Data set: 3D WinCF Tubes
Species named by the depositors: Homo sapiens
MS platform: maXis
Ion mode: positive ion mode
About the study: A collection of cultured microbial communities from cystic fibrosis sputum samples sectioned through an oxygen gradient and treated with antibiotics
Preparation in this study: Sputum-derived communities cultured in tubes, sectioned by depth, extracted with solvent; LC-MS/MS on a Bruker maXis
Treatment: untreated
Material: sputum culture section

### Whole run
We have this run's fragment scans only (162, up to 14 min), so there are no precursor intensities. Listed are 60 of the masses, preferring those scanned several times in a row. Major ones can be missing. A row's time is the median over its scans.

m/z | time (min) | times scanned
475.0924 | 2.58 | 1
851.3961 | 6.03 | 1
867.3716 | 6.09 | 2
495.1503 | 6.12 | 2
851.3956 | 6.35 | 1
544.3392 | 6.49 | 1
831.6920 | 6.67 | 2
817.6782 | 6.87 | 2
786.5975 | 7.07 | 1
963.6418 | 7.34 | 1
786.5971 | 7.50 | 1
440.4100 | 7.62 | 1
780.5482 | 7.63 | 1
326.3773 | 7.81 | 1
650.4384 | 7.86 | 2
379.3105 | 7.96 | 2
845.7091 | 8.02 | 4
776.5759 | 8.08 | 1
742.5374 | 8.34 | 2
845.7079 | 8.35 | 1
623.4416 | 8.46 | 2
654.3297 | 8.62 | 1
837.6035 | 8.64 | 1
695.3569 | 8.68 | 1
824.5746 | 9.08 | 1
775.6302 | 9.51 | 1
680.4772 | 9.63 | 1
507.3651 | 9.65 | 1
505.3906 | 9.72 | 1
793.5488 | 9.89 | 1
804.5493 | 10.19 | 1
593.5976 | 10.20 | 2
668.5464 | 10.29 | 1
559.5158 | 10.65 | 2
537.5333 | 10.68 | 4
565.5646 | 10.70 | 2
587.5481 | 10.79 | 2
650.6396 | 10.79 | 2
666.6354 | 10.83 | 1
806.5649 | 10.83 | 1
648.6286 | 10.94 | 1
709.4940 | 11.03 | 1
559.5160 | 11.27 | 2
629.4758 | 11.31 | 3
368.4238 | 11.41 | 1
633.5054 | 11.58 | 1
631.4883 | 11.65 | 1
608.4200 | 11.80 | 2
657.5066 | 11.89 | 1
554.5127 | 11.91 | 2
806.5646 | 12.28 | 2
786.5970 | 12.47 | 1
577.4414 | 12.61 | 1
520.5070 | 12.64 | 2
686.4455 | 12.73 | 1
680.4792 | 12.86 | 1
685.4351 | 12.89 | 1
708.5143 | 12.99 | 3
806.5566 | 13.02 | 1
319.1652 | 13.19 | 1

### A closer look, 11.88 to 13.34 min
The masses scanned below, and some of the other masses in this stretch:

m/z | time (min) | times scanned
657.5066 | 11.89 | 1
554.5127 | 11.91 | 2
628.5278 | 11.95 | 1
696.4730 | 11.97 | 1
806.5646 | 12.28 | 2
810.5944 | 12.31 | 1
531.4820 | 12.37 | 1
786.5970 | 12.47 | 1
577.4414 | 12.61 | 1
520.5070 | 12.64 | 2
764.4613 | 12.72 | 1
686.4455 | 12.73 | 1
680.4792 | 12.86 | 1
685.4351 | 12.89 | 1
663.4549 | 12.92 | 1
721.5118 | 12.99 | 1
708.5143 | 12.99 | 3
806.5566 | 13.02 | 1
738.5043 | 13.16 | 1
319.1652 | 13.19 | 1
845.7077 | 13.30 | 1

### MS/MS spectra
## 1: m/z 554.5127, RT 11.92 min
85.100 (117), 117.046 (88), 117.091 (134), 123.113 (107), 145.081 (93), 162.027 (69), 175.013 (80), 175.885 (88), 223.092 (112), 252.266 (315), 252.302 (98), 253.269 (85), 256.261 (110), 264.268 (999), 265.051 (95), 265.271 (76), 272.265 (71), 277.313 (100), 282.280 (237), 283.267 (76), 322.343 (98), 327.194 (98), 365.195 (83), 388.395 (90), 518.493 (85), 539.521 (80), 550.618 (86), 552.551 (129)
Likely the lipid Cer 34:1;O3 (C34H67NO4, [M+H]+). Estimated probability 0.74.
Peak assignments: 518.493 = C34H64NO2+; 282.280 = C18H36NO+; 264.268 = C18H34N+; 256.261 = C16H34NO+; 252.266 = C17H34N+; 117.091 = C6H13O2+; 85.100 = C6H13+

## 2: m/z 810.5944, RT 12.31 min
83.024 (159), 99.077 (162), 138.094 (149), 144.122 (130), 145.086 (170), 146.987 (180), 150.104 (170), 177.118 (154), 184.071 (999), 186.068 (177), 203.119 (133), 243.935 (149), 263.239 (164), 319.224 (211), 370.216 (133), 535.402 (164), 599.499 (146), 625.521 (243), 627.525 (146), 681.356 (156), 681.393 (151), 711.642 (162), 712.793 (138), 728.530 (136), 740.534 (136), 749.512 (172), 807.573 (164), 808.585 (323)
Ion formula probably C46H85NO8P+. This scan alone may not settle the call.

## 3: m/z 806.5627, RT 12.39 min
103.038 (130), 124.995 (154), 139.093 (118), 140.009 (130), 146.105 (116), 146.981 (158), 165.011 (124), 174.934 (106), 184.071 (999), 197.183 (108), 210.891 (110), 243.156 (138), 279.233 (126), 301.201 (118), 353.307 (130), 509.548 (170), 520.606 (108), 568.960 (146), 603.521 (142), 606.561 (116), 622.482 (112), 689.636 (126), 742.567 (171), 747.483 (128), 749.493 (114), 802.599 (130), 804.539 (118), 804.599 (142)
Ion formula probably C46H81NO8P+. This scan alone may not settle the call.

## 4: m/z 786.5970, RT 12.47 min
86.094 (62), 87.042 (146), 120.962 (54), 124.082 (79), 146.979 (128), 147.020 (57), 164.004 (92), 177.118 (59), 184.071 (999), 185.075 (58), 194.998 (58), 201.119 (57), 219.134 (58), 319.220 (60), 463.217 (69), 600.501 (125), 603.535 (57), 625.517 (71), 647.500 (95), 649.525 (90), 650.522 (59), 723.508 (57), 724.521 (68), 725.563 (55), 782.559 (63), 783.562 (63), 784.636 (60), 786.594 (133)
Ion formula C44H85NO8P+; adduct and structure open. This scan alone may not settle the call.

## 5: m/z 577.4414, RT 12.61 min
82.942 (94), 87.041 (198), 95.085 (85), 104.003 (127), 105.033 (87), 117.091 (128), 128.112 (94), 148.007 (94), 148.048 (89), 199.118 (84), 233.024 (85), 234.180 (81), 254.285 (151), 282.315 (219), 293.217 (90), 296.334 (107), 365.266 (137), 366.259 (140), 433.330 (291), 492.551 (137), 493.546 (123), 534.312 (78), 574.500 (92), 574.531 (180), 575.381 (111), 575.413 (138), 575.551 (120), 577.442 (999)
Small ions: 95.085 C7H11+.

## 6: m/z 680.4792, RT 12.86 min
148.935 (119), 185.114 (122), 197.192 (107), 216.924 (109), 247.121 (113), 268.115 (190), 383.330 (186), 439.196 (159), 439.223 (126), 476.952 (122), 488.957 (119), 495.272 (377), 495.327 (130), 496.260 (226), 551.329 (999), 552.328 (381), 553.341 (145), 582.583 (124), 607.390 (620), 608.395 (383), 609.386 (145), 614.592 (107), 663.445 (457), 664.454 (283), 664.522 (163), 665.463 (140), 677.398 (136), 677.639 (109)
Ion formula probably C42H67NO4P+. This scan alone may not settle the call.

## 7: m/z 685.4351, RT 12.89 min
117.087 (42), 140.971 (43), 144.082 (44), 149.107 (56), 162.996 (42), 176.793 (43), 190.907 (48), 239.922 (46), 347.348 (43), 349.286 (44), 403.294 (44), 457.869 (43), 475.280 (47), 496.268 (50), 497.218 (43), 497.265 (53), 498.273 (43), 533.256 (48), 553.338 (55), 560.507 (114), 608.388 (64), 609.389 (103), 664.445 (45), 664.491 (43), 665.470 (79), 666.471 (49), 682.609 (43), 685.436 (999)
Ion formula C42H63NaO4P+; adduct and structure open. Another ion of the same compound would help confirm this.

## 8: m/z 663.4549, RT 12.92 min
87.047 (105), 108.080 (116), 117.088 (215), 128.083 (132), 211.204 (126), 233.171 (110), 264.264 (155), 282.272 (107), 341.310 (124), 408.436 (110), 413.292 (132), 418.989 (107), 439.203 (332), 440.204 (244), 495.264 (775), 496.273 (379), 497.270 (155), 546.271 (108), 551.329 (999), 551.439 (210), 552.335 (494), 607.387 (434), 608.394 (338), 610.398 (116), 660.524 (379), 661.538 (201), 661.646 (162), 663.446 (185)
Tentatively Tris(2,4-di-tert-butylphenyl)phosphate, CC(C)(C)c1ccc(OP(=O)(Oc2ccc(C(C)(C)C)cc2C(C)(C)C)Oc2ccc(C(C)(C)C)cc2C(C)(C)C)c(C(C)(C)C)c1 or a related isomer (C42H63O4P, [M+H]+). Estimated probability 0.57.
Chance of each structure for C42H63O4P [M+H]+: Tris(2,4-di-tert-butylphenyl)phosphate, CC(C)(C)c1ccc(OP(=O)(Oc2ccc(C(C)(C)C)cc2C(C)(C)C)Oc2ccc(C(C)(C)C)cc2C(C)(C)C)c(C(C)(C)C)c1: 0.43; tris(2,6-ditert-butylphenyl) phosphate, CC(C)(C)c1cccc(C(C)(C)C)c1OP(=O)(Oc1c(C(C)(C)C)cccc1C(C)(C)C)Oc1c(C(C)(C)C)cccc1C(C)(C)C: 0.05; other: 0.52
Peak assignments: 663.446 = C42H64O4P+ (precursor); 607.387 = C38H56O4P+; 551.329 = C34H48O4P+; 495.264 = C30H40O4P+; 439.203 = C26H32O4P+; 211.204 = C14H27O+

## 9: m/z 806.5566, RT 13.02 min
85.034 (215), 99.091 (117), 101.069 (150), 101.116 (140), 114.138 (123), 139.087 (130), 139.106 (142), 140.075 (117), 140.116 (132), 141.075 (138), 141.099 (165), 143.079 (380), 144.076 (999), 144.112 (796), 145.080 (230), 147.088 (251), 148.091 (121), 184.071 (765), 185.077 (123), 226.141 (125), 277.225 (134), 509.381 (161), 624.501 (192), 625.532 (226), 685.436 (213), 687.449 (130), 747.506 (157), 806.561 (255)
Small ions: 99.091 C5H11N2+.

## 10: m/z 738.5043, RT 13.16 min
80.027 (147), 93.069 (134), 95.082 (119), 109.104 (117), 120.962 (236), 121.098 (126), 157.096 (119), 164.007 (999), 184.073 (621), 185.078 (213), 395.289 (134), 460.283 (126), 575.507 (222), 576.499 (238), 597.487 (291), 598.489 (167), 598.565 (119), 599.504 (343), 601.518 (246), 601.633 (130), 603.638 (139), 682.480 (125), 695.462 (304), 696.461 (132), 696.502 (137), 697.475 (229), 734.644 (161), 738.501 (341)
Ion formula probably C39H74NNaO8P+. Estimated probability 0.57.
Peak assignments: 738.501 = C39H74NNaO8P+ (precursor); 696.461 = C36H68NNaO8P+; 695.462 = C37H69NaO8P+; 164.007 = C2H8NNaO4P+; 93.069 = C7H9+

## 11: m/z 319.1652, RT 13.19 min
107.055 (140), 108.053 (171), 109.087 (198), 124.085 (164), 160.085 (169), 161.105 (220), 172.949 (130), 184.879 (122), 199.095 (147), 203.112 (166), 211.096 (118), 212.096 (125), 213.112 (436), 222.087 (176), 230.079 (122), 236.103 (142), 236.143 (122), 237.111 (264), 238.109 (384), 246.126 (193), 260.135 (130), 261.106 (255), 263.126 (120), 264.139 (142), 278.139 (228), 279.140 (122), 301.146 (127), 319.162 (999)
Candidate ion formulas, none certain: C17H23N2O4+ 0.28.

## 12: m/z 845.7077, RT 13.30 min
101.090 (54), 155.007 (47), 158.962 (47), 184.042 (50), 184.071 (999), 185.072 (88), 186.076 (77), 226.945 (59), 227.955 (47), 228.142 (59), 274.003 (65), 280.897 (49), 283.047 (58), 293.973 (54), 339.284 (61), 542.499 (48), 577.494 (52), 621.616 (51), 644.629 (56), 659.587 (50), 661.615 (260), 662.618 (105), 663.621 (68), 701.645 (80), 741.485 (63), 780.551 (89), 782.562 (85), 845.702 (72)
Tentatively the lipid PC O-40:2 (C48H94NO7P, [M+NH4]+). Estimated probability 0.57.
Peak assignments: 845.702 = C48H98N2O7P+ (precursor); 661.615 = C43H81O4+; 644.629 = C43H82NO2+; 577.494 = C33H70O5P+; 155.007 = C5H3N2O4+

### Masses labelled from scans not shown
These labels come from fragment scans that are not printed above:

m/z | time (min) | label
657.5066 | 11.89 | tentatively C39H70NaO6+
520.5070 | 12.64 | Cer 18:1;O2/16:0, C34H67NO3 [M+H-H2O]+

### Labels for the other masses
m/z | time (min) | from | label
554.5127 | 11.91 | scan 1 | likely Cer 34:1;O3, C34H67NO4 [M+H]+
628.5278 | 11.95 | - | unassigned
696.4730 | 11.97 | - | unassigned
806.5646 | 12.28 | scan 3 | tentatively C46H81NO8P+
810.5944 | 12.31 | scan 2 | tentatively C46H85NO8P+
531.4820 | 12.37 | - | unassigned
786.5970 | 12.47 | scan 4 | probably C44H85NO8P+
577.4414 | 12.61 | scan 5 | unassigned
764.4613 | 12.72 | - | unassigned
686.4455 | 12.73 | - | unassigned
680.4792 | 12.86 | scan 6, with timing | probably [M+NH4]+ of the molecule that gives 663.4549 (tentatively Tris(2,4-di-tert-butylphenyl)phosphate or an isomer), usually a lab contaminant
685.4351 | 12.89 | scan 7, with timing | probably [M+Na]+ of the molecule that gives 663.4549 (tentatively Tris(2,4-di-tert-butylphenyl)phosphate or an isomer), usually a lab contaminant
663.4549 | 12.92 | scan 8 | tentatively Tris(2,4-di-tert-butylphenyl)phosphate or an isomer, C42H63O4P [M+H]+, usually a lab contaminant
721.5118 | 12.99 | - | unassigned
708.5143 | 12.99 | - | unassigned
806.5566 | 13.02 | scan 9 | unassigned
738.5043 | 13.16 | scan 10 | tentatively C39H74NNaO8P+
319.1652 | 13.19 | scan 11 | unassigned
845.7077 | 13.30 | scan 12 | tentatively PC O-40:2, C48H94NO7P [M+NH4]+

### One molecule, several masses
- At 12.92 min, 3 masses probably come from one molecule, tentatively Tris(2,4-di-tert-butylphenyl)phosphate or an isomer (C42H63O4P), usually a lab contaminant: 663.4549 [M+H]+, 685.4351 [M+Na]+ and 680.4792 [M+NH4]+.